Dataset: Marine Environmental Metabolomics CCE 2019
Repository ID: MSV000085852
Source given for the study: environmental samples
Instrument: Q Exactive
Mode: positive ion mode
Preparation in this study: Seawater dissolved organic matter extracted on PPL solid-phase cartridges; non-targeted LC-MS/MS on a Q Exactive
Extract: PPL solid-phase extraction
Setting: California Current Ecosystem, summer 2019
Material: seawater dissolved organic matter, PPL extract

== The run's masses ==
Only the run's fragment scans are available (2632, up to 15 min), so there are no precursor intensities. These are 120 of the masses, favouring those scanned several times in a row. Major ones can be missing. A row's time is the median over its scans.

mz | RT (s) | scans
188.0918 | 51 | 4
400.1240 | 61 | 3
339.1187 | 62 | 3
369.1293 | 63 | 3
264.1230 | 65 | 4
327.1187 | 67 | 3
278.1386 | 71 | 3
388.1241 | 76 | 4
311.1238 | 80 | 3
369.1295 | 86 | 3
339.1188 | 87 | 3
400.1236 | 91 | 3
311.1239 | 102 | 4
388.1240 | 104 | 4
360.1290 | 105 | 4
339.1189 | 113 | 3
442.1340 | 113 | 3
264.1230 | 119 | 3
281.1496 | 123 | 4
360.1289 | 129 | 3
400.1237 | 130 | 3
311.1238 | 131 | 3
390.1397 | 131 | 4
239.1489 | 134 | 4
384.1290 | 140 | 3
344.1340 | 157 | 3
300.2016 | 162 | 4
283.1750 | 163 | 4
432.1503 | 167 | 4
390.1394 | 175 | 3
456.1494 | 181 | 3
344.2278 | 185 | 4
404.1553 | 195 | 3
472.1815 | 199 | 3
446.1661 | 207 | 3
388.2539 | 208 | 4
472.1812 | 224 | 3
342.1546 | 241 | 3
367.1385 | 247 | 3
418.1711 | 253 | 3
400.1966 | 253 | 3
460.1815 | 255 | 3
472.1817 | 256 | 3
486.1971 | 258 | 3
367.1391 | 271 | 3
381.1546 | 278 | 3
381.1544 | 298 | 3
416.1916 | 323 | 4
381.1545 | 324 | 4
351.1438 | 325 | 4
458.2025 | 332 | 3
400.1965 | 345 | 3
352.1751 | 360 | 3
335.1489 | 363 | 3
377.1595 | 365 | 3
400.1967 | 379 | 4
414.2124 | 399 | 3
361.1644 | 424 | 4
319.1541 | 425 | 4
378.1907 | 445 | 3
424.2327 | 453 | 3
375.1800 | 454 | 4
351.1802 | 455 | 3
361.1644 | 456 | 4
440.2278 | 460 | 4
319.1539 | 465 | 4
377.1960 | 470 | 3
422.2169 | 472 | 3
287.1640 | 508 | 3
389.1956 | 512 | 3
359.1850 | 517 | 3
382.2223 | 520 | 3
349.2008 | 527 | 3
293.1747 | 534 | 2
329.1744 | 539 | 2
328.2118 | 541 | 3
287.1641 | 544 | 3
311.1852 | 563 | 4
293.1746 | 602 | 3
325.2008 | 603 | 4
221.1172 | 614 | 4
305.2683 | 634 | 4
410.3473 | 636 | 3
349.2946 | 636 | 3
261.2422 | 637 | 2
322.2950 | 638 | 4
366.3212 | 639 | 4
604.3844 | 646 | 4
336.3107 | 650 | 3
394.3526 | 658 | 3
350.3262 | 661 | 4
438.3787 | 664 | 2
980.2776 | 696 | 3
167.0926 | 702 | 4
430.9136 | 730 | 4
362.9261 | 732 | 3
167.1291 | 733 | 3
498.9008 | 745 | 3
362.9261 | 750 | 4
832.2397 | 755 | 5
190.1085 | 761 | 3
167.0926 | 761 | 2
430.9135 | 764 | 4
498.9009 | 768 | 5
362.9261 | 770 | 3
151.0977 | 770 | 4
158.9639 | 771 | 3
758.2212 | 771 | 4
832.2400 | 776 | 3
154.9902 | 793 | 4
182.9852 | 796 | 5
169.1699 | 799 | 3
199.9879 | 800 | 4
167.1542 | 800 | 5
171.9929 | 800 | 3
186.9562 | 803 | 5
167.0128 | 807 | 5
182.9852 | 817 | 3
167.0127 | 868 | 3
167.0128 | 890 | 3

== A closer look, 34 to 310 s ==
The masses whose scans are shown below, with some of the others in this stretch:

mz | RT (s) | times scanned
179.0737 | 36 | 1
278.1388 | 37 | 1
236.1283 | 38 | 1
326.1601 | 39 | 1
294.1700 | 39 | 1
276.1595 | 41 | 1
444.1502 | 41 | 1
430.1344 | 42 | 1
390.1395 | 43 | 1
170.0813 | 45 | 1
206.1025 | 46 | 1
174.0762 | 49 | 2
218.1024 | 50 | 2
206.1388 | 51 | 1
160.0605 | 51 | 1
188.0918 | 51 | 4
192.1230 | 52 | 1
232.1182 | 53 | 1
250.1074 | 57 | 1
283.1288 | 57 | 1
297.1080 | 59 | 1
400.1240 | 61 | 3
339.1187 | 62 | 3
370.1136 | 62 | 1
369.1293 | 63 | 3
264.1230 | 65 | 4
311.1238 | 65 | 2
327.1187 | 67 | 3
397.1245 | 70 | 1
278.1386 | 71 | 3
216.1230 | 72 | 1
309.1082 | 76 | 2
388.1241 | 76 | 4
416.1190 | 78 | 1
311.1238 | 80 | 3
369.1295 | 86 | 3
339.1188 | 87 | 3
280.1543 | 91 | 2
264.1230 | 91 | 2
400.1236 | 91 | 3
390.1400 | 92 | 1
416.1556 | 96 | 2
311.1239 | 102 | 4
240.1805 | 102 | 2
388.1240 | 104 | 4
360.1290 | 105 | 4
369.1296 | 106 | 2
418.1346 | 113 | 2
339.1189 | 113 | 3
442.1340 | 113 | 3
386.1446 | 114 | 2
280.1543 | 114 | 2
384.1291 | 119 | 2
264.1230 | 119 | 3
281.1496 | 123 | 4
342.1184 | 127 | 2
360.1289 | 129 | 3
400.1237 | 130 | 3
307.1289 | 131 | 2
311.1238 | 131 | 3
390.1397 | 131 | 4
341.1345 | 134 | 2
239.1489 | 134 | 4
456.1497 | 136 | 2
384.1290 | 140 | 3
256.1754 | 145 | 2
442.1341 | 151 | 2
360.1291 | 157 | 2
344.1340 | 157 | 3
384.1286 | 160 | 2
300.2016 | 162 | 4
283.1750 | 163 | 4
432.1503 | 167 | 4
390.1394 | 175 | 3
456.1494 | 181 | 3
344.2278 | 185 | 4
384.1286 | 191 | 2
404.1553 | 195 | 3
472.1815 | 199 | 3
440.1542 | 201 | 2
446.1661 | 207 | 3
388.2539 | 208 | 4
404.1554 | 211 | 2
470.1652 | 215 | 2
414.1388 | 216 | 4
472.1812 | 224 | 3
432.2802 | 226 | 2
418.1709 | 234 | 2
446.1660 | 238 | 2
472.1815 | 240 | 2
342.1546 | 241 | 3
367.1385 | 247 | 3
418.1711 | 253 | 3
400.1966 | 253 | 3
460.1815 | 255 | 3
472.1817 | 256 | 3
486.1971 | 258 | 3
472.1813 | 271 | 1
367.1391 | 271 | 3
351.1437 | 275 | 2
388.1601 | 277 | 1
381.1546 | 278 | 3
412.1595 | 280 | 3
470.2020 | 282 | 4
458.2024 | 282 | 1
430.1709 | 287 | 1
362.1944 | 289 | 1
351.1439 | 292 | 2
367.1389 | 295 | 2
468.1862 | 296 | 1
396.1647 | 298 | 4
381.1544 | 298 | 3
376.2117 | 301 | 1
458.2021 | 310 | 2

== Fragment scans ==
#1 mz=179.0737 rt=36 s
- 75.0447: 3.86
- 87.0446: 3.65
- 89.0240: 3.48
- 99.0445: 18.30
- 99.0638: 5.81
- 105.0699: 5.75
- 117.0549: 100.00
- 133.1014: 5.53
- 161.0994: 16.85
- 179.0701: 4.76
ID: Likely formula C7H15O3S ([M]+, ion C7H15O3S+). Confidence 0.86.
Peak formulas, by exact mass:
99.0445 C5H7O2+
117.0549 C5H9O3+ (loss of C2H6S)

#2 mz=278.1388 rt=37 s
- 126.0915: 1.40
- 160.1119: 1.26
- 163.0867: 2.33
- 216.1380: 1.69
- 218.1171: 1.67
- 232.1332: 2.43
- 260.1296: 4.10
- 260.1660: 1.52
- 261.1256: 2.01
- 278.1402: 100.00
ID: Likely formula C15H19NO4 ([M+H]+, ion C15H20NO4+). Confidence 0.78.
Peak formulas, by exact mass:
126.0915 C7H12NO+ (loss of C8H8O3)
160.1119 C11H14N+ (loss of C4H6O4)
216.1380 C14H18NO+ (loss of CH2O3)
232.1332 C14H18NO2+ (loss of CH2O2)
260.1296 C15H18NO3+ (loss of H2O)
278.1402 C15H20NO4+ precursor

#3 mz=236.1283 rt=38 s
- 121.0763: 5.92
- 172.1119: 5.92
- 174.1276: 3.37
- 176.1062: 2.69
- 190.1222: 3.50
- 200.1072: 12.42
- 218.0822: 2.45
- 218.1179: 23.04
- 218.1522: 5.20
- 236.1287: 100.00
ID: Likely formula C13H17NO3 ([M+H]+, ion C13H18NO3+). Confidence 0.89.
Structure candidates for C13H17NO3 [M+H]+, most likely first:
Virosine B, O=C1C=C2CC3C(O)CC2(O1)C1CCCCN31 (8%)
O=C1C=C2CC(O)C3CC2(O1)C1CCCCN31 (4%)
not listed (88%)
Peak formulas, by exact mass:
172.1119 C12H14N+ (loss of CH2O2 + H2O)
174.1276 C12H16N+ (loss of CH2O3)
190.1222 C12H16NO+ (loss of CH2O2)
200.1072 C13H14NO+ (loss of 2 H2O)
218.1179 C13H16NO2+ (loss of H2O)
236.1287 C13H18NO3+ precursor

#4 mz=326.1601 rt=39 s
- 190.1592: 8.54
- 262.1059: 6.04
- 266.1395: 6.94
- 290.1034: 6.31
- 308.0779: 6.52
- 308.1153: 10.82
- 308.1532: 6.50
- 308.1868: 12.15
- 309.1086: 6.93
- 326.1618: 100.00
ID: Best ion formula, uncertain: C16H24NO6+. A better scan would help confirm this.

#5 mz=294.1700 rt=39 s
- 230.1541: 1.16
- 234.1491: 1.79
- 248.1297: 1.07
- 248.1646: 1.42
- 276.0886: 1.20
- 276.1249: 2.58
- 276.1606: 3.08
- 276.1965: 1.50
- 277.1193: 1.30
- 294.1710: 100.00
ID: Ion formula C16H24NO4+; adduct and structure open. Confidence 1.00.
Peak formulas, by exact mass:
230.1541 C15H20NO+ (loss of CH2O2 + H2O)
234.1491 C14H20NO2+ (loss of C2H4O2)
248.1297 C14H18NO3+ (loss of C2H6O)
248.1646 C15H22NO2+ (loss of CH2O2)
276.1606 C16H22NO3+ (loss of H2O)
294.1710 C16H24NO4+ precursor

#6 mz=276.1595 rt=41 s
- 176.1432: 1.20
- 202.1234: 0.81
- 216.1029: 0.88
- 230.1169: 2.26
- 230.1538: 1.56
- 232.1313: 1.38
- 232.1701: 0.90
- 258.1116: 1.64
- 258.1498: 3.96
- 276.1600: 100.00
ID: Ion formula C16H22NO3+; adduct and structure open. Confidence 1.00.
Structure candidates for C16H21NO3 [M+H]+, most likely first:
Annotine, CC12CC34C5CCCN3CC=CC4(O)C1CC5OC2=O (11%)
O=C1CC2=C(CCCN3CCC4=CCC(O)CC423)CO1 (4%)
Annotinine, CC1CC23C4CCCN2CC2OC2C13C1CC4OC1=O (3%)
not listed (82%)
Peak formulas, by exact mass:
176.1432 C12H18N+ (loss of C4H4O3)
202.1234 C13H16NO+ (loss of C3H6O2)
216.1029 C13H14NO2+ (loss of C3H8O)
230.1538 C15H20NO+ (loss of CH2O2)
232.1701 C15H22NO+ (loss of CO2)
258.1498 C16H20NO2+ (loss of H2O)
276.1600 C16H22NO3+ precursor

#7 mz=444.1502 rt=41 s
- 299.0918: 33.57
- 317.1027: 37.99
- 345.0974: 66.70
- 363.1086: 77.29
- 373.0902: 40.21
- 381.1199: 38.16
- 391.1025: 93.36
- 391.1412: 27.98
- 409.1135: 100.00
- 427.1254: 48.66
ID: Likely formula C19H22O11 ([M+NH4]+, ion C19H26NO11+). Confidence 0.98.
Peak formulas, by exact mass:
299.0918 C17H15O5+
317.1027 C17H17O6+
345.0974 C18H17O7+
363.1086 C18H19O8+
381.1199 C18H21O9+ (loss of CH5NO2)
391.1025 C19H19O9+ (loss of 2 H2O + NH3)
409.1135 C19H21O10+ (loss of H2O + NH3)
427.1254 C19H23O11+ (loss of NH3)

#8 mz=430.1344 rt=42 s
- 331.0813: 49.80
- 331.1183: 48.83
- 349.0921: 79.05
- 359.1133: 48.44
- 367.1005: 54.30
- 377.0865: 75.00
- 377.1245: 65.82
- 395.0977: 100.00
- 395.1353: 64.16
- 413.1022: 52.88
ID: Likely formula C18H20O11 ([M+NH4]+, ion C18H24NO11+). Confidence 0.95.
Peak formulas, by exact mass:
331.0813 C17H15O7+
349.0921 C17H17O8+
377.0865 C18H17O9+ (loss of 2 H2O + NH3)
395.0977 C18H19O10+ (loss of H2O + NH3)

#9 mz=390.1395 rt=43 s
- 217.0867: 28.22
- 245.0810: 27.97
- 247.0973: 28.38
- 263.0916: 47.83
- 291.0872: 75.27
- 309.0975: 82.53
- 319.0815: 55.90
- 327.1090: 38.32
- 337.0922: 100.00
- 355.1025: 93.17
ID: Likely formula C16H20O10 ([M+NH4]+, ion C16H24NO10+). Confidence 0.97.
Peak formulas, by exact mass:
217.0867 C13H13O3+
245.0810 C14H13O4+
247.0973 C14H15O4+
263.0916 C14H15O5+
291.0872 C15H15O6+
309.0975 C15H17O7+
319.0815 C16H15O7+
327.1090 C15H19O8+ (loss of CH5NO2)
337.0922 C16H17O8+ (loss of 2 H2O + NH3)
355.1025 C16H19O9+ (loss of H2O + NH3)

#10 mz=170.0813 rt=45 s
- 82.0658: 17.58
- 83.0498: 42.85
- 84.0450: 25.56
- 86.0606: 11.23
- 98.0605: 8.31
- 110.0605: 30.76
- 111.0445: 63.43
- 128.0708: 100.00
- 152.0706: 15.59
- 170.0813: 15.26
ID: Ion formula C8H12NO3+; adduct and structure open. Confidence 1.00.
Peak formulas, by exact mass:
82.0658 C5H8N+ (loss of C3H4O3)
83.0498 C5H7O+ (loss of C3H5NO2)
84.0450 C4H6NO+ (loss of C4H6O2)
86.0606 C4H8NO+ (loss of C4H4O2)
98.0605 C5H8NO+ (loss of C3H4O2)
110.0605 C6H8NO+ (loss of C2H4O2)
111.0445 C6H7O2+ (loss of C2H5NO)
128.0708 C6H10NO2+ (loss of C2H2O)
152.0706 C8H10NO2+ (loss of H2O)
170.0813 C8H12NO3+ precursor

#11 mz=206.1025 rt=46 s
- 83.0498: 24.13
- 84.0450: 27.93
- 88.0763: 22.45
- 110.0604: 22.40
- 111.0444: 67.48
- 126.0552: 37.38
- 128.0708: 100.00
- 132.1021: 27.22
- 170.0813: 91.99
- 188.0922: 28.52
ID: Likely formula C8H15NO5 ([M+H]+, ion C8H16NO5+). Confidence 0.95.
Peak formulas, by exact mass:
83.0498 C5H7O+ (loss of C3H9NO4)
84.0450 C4H6NO+ (loss of C4H10O4)
88.0763 C4H10NO+ (loss of C4H6O4)
110.0604 C6H8NO+
111.0444 C6H7O2+
126.0552 C6H8NO2+
128.0708 C6H10NO2+ (loss of C2H6O3)
132.1021 C6H14NO2+ (loss of C2H2O3)
170.0813 C8H12NO3+ (loss of 2 H2O)
188.0922 C8H14NO4+ (loss of H2O)

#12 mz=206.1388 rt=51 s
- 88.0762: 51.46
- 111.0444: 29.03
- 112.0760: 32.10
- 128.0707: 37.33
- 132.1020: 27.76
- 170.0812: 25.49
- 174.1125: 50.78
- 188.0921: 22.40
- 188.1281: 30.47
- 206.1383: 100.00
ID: Ion formula C9H20NO4+; adduct and structure open. Confidence 1.00.
Peak formulas, by exact mass:
88.0762 C4H10NO+ (loss of C5H10O3)
111.0444 C6H7O2+
112.0760 C6H10NO+
128.0707 C6H10NO2+
132.1020 C6H14NO2+ (loss of C3H6O2)
174.1125 C8H16NO3+ (loss of CH4O)
188.1281 C9H18NO3+ (loss of H2O)
206.1383 C9H20NO4+ precursor

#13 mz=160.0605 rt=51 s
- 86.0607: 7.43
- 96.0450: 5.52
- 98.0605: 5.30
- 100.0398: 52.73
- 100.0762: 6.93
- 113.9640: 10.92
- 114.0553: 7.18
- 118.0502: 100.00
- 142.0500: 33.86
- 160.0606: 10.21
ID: Ion formula C6H10NO4+; adduct and structure open. Confidence 1.00.
Peak formulas, by exact mass:
86.0607 C4H8NO+ (loss of C2H2O3)
96.0450 C5H6NO+ (loss of CH2O2 + H2O)
98.0605 C5H8NO+ (loss of CH2O3)
100.0398 C4H6NO2+ (loss of C2H4O2)
114.0553 C5H8NO2+ (loss of CH2O2)
118.0502 C4H8NO3+ (loss of C2H2O)
142.0500 C6H8NO3+ (loss of H2O)
160.0606 C6H10NO4+ precursor

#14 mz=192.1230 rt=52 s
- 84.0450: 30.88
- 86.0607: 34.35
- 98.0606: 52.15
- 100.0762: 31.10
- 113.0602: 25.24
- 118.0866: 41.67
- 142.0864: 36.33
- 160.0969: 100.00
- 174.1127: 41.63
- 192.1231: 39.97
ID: Likely formula C8H17NO4 ([M+H]+, ion C8H18NO4+). Confidence 0.91. Class: Organooxygen compounds.
Peak formulas, by exact mass:
84.0450 C4H6NO+
86.0607 C4H8NO+ (loss of C4H10O3)
98.0606 C5H8NO+
100.0762 C5H10NO+ (loss of C3H8O3)
113.0602 C6H9O2+
118.0866 C5H12NO2+ (loss of C3H6O2)
142.0864 C7H12NO2+
160.0969 C7H14NO3+ (loss of CH4O)
174.1127 C8H16NO3+ (loss of H2O)
192.1231 C8H18NO4+ precursor

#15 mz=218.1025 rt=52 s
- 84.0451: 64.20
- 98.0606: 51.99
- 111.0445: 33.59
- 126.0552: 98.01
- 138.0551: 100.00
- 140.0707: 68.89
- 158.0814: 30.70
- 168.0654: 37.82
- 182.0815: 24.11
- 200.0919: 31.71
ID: Ion formula C9H16NO5+; adduct and structure open. Confidence 1.00.
Peak formulas, by exact mass:
84.0451 C4H6NO+ (loss of C5H10O4)
98.0606 C5H8NO+ (loss of C4H8O4)
111.0445 C6H7O2+ (loss of C3H9NO3)
126.0552 C6H8NO2+ (loss of C3H8O3)
138.0551 C7H8NO2+
140.0707 C7H10NO2+ (loss of C2H6O3)
158.0814 C7H12NO3+ (loss of C2H4O2)
168.0654 C8H10NO3+
182.0815 C9H12NO3+ (loss of 2 H2O)
200.0919 C9H14NO4+ (loss of H2O)

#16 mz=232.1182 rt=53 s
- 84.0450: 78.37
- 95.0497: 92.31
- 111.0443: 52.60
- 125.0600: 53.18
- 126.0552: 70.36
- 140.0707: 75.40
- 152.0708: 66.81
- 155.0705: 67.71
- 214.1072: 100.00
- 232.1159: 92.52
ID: Ion formula C10H18NO5+; adduct and structure open. Confidence 1.00.
Peak formulas, by exact mass:
84.0450 C4H6NO+ (loss of C6H12O4)
95.0497 C6H7O+ (loss of C4H11NO4)
111.0443 C6H7O2+ (loss of C4H11NO3)
125.0600 C7H9O2+ (loss of C3H9NO3)
126.0552 C6H8NO2+ (loss of C4H10O3)
140.0707 C7H10NO2+ (loss of C3H8O3)
152.0708 C8H10NO2+
155.0705 C8H11O3+ (loss of C2H7NO2)
214.1072 C10H16NO4+ (loss of H2O)
232.1159 C10H18NO5+ precursor

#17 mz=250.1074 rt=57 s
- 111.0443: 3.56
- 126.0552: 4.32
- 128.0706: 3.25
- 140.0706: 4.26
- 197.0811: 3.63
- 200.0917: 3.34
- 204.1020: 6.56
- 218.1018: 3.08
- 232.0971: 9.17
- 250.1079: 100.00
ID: Ion formula C13H16NO4+; adduct and structure open. Confidence 0.97.
Peak formulas, by exact mass:
111.0443 C6H7O2+ (loss of C7H9NO2)
126.0552 C6H8NO2+ (loss of C7H8O2)
128.0706 C6H10NO2+ (loss of C7H6O2)
140.0706 C7H10NO2+ (loss of C6H6O2)
197.0811 C10H13O4+ (loss of C3H3N)
200.0917 C9H14NO4+ (loss of C4H2)
204.1020 C12H14NO2+ (loss of CH2O2)
232.0971 C13H14NO3+ (loss of H2O)
250.1079 C13H16NO4+ precursor

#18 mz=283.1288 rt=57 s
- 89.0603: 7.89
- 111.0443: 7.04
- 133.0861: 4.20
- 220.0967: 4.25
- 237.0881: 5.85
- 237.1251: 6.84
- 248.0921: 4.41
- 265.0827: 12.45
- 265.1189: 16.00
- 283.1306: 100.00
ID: Ion formula C13H19N2O5+; adduct and structure open. Confidence 0.99.
Peak formulas, by exact mass:
89.0603 C4H9O2+ (loss of C9H10N2O3)
111.0443 C6H7O2+ (loss of C7H12N2O3)
133.0861 C6H13O3+ (loss of C7H6N2O2)
220.0967 C12H14NO3+ (loss of CH5NO2)
237.0881 C11H13N2O4+ (loss of C2H6O)
248.0921 C13H14NO4+ (loss of H2O + NH3)
265.1189 C13H17N2O4+ (loss of H2O)
283.1306 C13H19N2O5+ precursor

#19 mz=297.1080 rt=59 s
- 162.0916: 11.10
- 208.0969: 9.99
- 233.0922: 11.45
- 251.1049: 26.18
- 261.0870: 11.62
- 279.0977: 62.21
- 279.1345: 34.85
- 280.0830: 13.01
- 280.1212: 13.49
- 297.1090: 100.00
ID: Best ion formula, uncertain: C13H17N2O6+. Confidence 0.90.
Peak formulas, by exact mass:
162.0916 C10H12NO+ (loss of C3H5NO5)
208.0969 C11H14NO3+ (loss of C2H3NO3)
233.0922 C12H13N2O3+ (loss of CH2O2 + H2O)
261.0870 C13H13N2O4+ (loss of 2 H2O)
279.0977 C13H15N2O5+ (loss of H2O)
280.0830 C13H14NO6+ (loss of NH3)
297.1090 C13H17N2O6+ precursor

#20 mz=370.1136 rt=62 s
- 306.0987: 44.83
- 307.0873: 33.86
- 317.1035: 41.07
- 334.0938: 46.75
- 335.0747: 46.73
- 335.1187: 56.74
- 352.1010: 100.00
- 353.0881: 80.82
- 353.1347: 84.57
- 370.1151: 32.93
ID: Best ion formula, uncertain: C16H20NO9+.

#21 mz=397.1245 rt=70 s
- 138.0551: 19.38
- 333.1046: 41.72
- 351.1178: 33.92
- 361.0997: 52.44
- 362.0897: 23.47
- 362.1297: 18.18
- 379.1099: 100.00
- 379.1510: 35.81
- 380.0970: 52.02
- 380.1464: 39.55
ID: Low-mass fragments fit 138.0551 C7H8NO2+. No formula scored well. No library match.

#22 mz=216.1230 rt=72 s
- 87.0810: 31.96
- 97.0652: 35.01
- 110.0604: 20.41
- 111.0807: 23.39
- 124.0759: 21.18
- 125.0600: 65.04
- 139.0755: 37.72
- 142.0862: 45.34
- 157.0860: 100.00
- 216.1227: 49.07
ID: Ion formula C10H18NO4+; adduct and structure open. Confidence 1.00.
Peak formulas, by exact mass:
87.0810 C5H11O+ (loss of C5H7NO3)
97.0652 C6H9O+ (loss of C4H9NO3)
110.0604 C6H8NO+ (loss of C4H10O3)
111.0807 C7H11O+ (loss of C3H7NO3)
124.0759 C7H10NO+ (loss of C3H8O3)
125.0600 C7H9O2+ (loss of C3H9NO2)
139.0755 C8H11O2+ (loss of C2H7NO2)
142.0862 C7H12NO2+ (loss of C3H6O2)
157.0860 C8H13O3+ (loss of C2H5NO)
216.1227 C10H18NO4+ precursor

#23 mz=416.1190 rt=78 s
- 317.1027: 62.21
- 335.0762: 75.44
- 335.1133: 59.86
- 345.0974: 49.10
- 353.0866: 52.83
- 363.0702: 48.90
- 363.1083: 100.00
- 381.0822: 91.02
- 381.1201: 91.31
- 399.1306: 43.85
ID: Likely formula C17H18O11 ([M+NH4]+, ion C17H22NO11+). Confidence 0.92.
Peak formulas, by exact mass:
335.0762 C16H15O8+
353.0866 C16H17O9+ (loss of CH5NO2)
381.0822 C17H17O10+ (loss of H2O + NH3)

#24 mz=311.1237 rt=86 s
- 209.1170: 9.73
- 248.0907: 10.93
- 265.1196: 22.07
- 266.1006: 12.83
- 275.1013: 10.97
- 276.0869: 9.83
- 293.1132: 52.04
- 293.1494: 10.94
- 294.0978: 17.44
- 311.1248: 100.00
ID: Likely formula C14H18N2O6 ([M+H]+, ion C14H19N2O6+). Confidence 0.86.
Peak formulas, by exact mass:
209.1170 C12H17O3+ (loss of C2H2N2O3)
265.1196 C13H17N2O4+ (loss of CH2O2)
276.0869 C14H14NO5+ (loss of H2O + NH3)
293.1132 C14H17N2O5+ (loss of H2O)
294.0978 C14H16NO6+ (loss of NH3)
311.1248 C14H19N2O6+ precursor

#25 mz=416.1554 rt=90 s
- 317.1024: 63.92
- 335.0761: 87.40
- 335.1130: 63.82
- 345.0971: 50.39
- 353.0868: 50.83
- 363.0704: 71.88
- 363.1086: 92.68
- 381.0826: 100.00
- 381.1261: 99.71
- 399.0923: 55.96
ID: Likely formula C18H22O10 ([M+NH4]+, ion C18H26NO10+). Confidence 0.97.
Peak formulas, by exact mass:
317.1024 C17H17O6+
335.0761 C16H15O8+
335.1130 C17H19O7+
345.0971 C18H17O7+
353.0868 C16H17O9+
363.1086 C18H19O8+ (loss of 2 H2O + NH3)

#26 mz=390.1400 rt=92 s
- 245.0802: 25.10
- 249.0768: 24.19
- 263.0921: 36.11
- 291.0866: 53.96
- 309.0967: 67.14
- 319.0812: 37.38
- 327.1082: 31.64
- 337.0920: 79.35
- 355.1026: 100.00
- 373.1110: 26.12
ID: Likely formula C16H20O10 ([M+NH4]+, ion C16H24NO10+). Confidence 0.97.
Peak formulas, by exact mass:
249.0768 C13H13O5+
263.0921 C14H15O5+
291.0866 C15H15O6+
309.0967 C15H17O7+
319.0812 C16H15O7+
327.1082 C15H19O8+ (loss of CH5NO2)
337.0920 C16H17O8+ (loss of 2 H2O + NH3)
355.1026 C16H19O9+ (loss of H2O + NH3)

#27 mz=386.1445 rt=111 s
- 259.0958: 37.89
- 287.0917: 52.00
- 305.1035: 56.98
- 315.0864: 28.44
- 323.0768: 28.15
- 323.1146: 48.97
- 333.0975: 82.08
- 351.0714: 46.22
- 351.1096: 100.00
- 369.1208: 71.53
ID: Ion formula C17H24NO9+; adduct and structure open. Confidence 1.00.
Peak formulas, by exact mass:
287.0917 C16H15O5+
305.1035 C16H17O6+
315.0864 C17H15O6+
323.0768 C15H15O8+
333.0975 C17H17O7+ (loss of 2 H2O + NH3)

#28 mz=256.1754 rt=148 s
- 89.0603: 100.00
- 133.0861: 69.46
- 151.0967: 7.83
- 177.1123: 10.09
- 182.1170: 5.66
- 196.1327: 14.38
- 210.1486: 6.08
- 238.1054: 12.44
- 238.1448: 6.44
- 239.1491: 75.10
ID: [M+NH4]+ of C10H22O6, probably pentaethylene glycol, OCCOCCOCCOCCOCCO. Confidence 0.88. Class: Organooxygen compounds.
Structure candidates for C10H22O6 [M+NH4]+, most likely first:
pentaethylene glycol, OCCOCCOCCOCCOCCO (88%)
not listed (12%)
Peak formulas, by exact mass:
89.0603 C4H9O2+ (piece *CCOCCO)
133.0861 C6H13O3+ (piece *CCOCCOCCO)
151.0967 C6H15O4+ (piece *OCCOCCOCCO)
177.1123 C8H17O4+ (piece *CCOCCOCCOCCO)
239.1491 C10H23O6+ (loss of NH3)

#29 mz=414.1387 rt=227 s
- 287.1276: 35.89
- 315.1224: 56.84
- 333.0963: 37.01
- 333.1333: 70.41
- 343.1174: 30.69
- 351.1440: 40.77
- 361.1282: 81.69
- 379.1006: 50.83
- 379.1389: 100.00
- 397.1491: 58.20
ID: Likely formula C18H20O10 ([M+NH4]+, ion C18H24NO10+).

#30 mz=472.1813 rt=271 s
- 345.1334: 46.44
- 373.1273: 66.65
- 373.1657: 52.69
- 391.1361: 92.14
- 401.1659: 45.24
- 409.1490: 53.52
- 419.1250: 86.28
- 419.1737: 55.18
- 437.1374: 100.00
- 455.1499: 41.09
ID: Likely formula C21H26O11 ([M+NH4]+, ion C21H30NO11+).

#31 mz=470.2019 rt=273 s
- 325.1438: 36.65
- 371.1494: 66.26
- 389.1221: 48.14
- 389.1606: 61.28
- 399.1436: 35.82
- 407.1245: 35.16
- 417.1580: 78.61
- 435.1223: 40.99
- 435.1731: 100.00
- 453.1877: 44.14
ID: Ion formula C22H32NO10+; adduct and structure open. Confidence 0.97.
Peak formulas, by exact mass:
325.1438 C20H21O4+
371.1494 C21H23O6+
389.1606 C21H25O7+
399.1436 C22H23O7+

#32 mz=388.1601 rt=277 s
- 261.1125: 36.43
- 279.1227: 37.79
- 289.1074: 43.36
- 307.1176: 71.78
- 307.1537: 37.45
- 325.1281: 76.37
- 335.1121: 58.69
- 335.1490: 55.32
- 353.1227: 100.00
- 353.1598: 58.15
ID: Likely formula C17H22O9 ([M+NH4]+, ion C17H26NO9+). Confidence 0.97. Class: Prenol lipids.
Peak formulas, by exact mass:
261.1125 C15H17O4+
279.1227 C15H19O5+ (loss of C2H7NO4)
289.1074 C16H17O5+
307.1176 C16H19O6+
325.1281 C16H21O7+ (loss of CH5NO2)

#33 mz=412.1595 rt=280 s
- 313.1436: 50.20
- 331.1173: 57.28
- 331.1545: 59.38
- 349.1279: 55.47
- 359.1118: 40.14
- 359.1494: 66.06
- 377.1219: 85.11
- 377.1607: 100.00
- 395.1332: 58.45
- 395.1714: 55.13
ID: Likely formula C19H22O9 ([M+NH4]+, ion C19H26NO9+).

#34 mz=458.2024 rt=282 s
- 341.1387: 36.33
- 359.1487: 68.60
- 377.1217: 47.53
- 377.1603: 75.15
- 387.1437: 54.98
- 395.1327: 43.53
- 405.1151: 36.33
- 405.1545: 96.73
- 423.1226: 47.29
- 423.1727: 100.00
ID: Likely formula C21H28O10 ([M+NH4]+, ion C21H32NO10+). Confidence 0.97.
Peak formulas, by exact mass:
341.1387 C20H21O5+
359.1487 C20H23O6+
377.1603 C20H25O7+
387.1437 C21H23O7+
405.1545 C21H25O8+ (loss of 2 H2O + NH3)

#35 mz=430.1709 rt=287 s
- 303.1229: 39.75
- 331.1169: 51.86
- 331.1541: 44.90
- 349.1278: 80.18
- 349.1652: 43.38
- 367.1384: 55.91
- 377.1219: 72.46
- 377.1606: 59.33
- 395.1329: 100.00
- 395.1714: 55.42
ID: Likely formula C19H24O10 ([M+NH4]+, ion C19H28NO10+).

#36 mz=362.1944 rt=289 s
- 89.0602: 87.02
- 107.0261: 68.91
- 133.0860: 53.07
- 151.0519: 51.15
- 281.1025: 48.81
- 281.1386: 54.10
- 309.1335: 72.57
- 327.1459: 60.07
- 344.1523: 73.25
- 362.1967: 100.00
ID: Ion formula C14H33ClNO7+; adduct and structure open. A better scan would help confirm this.

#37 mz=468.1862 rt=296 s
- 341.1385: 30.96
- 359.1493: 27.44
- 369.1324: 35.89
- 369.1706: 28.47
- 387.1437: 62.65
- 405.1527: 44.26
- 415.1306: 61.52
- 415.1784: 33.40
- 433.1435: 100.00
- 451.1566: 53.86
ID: Likely formula C22H26O10 ([M+NH4]+, ion C22H30NO10+).

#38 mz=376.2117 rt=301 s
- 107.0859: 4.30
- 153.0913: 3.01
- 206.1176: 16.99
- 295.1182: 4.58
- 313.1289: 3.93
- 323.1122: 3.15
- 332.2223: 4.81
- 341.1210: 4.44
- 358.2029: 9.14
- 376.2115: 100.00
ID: Likely formula C21H29NO5 ([M+H]+, ion C21H30NO5+). Confidence 0.74.
Peak formulas, by exact mass:
107.0859 C8H11+
153.0913 C9H13O2+
206.1176 C12H16NO2+ (loss of C9H14O3)
332.2223 C20H30NO3+ (loss of CO2)
358.2029 C21H28NO4+ (loss of H2O)
376.2115 C21H30NO5+ precursor

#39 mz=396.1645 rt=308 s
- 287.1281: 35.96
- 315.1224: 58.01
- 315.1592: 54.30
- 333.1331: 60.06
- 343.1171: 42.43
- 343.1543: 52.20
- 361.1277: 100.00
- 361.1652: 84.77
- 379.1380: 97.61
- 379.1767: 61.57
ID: Ion formula C19H26NO8+; adduct and structure open.

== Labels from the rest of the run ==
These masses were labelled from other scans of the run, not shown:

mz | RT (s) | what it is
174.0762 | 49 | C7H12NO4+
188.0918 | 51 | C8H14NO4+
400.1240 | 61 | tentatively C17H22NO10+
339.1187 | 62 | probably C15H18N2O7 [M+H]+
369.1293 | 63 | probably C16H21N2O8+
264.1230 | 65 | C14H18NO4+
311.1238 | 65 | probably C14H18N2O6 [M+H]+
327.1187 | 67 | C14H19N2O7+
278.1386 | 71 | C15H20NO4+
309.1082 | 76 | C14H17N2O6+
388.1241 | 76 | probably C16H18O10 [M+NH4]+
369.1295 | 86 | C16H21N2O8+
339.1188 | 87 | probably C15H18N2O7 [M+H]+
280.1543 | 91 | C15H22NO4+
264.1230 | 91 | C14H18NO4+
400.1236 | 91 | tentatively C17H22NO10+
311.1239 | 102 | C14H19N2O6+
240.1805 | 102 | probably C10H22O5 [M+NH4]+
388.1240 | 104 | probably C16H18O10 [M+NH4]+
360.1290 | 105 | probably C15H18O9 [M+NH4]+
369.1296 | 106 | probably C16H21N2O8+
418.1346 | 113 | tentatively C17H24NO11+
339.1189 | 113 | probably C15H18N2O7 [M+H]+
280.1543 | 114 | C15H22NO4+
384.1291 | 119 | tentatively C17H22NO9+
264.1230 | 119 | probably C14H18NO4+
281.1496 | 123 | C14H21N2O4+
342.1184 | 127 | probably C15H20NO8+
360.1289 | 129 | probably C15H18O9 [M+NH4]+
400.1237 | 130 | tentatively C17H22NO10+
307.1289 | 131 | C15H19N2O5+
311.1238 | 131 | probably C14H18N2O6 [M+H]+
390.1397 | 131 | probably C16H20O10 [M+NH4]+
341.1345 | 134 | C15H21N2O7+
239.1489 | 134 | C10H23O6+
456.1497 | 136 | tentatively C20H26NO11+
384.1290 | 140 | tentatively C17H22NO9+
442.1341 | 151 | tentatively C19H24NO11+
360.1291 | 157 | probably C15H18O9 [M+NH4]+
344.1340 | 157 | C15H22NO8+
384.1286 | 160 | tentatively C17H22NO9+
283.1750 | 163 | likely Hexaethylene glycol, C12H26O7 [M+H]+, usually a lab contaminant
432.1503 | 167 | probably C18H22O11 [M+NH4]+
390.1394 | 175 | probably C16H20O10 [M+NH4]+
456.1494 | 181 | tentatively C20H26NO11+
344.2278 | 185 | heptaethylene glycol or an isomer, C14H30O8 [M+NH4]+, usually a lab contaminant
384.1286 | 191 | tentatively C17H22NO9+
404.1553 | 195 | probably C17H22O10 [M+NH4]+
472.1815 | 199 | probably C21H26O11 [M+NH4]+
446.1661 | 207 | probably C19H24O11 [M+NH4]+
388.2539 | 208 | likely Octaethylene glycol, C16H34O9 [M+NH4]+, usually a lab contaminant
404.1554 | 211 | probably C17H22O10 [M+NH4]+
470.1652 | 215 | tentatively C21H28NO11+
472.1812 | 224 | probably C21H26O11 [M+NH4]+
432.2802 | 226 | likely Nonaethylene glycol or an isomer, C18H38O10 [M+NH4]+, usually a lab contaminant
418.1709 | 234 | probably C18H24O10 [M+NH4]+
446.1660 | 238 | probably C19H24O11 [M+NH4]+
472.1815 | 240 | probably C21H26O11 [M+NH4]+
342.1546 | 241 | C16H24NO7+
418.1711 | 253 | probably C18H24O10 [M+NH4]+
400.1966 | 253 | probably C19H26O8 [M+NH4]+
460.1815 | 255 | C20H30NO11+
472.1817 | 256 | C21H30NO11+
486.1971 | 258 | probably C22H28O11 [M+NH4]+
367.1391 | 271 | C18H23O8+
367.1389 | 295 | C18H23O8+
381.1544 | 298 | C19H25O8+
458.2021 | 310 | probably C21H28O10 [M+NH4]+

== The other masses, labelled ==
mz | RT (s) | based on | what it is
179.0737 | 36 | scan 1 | probably C7H15O3S [M]+
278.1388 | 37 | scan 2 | probably C15H19NO4 [M+H]+
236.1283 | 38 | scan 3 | probably C13H17NO3 [M+H]+
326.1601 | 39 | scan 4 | tentatively C16H24NO6+
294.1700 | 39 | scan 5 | C16H24NO4+
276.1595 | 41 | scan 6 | C16H22NO3+
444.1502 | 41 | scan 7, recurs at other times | probably C19H22O11 [M+NH4]+ (perhaps background, or a peak's tail)
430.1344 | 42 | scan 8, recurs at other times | probably C18H20O11 [M+NH4]+ (perhaps background, or a peak's tail)
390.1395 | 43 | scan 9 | probably C16H20O10 [M+NH4]+
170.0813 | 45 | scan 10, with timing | probably [M+H-2H2O]+ of the molecule that gives 206.1025 (C8H15NO5)
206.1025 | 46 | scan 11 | probably C8H15NO5 [M+H]+
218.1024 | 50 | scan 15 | C9H16NO5+
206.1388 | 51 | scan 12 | C9H20NO4+
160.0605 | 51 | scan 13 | C6H10NO4+
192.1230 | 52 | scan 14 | probably C8H17NO4 [M+H]+
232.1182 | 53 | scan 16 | C10H18NO5+
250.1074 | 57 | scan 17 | C13H16NO4+
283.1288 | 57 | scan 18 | C13H19N2O5+
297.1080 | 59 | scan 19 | tentatively C13H17N2O6+
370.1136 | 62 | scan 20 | tentatively C16H20NO9+
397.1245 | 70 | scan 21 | not assigned
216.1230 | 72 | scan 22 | C10H18NO4+
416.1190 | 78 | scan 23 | probably C17H18O11 [M+NH4]+
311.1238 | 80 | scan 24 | probably C14H18N2O6 [M+H]+
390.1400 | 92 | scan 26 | probably C16H20O10 [M+NH4]+
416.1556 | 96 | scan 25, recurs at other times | probably C18H22O10 [M+NH4]+ (perhaps background, or a peak's tail)
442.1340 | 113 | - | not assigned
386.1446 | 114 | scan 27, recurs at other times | C17H24NO9+ (perhaps background, or a peak's tail)
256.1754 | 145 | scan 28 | likely pentaethylene glycol, C10H22O6 [M+NH4]+, usually a lab contaminant
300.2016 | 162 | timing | probably [M+NH4]+ of the molecule that gives 283.1750 (likely Hexaethylene glycol), usually a lab contaminant
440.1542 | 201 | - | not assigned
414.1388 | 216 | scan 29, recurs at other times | probably C18H20O10 [M+NH4]+ (perhaps background, or a peak's tail)
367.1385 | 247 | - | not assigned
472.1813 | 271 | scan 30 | probably C21H26O11 [M+NH4]+
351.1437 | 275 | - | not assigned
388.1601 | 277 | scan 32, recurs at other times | probably C17H22O9 [M+NH4]+ (perhaps background, or a peak's tail)
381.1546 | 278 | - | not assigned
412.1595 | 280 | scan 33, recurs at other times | probably C19H22O9 [M+NH4]+ (perhaps background, or a peak's tail)
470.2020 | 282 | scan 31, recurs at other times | C22H32NO10+ (perhaps background, or a peak's tail)
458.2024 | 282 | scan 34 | probably C21H28O10 [M+NH4]+
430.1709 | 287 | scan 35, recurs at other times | probably C19H24O10 [M+NH4]+ (perhaps background, or a peak's tail)
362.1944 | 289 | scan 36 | probably C14H33ClNO7+
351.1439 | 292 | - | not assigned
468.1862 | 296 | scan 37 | probably C22H26O10 [M+NH4]+
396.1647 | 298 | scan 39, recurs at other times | probably C19H26NO8+ (perhaps background, or a peak's tail)
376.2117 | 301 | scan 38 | probably C21H29NO5 [M+H]+

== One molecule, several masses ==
- At 46 s, 2 masses probably come from one molecule, C8H15NO5: 206.1025 [M+H]+ and 170.0813 [M+H-2H2O]+.
- At 163 s, 2 masses probably come from one molecule, likely Hexaethylene glycol (C12H26O7), usually a lab contaminant: 283.1750 [M+H]+ and 300.2016 [M+NH4]+.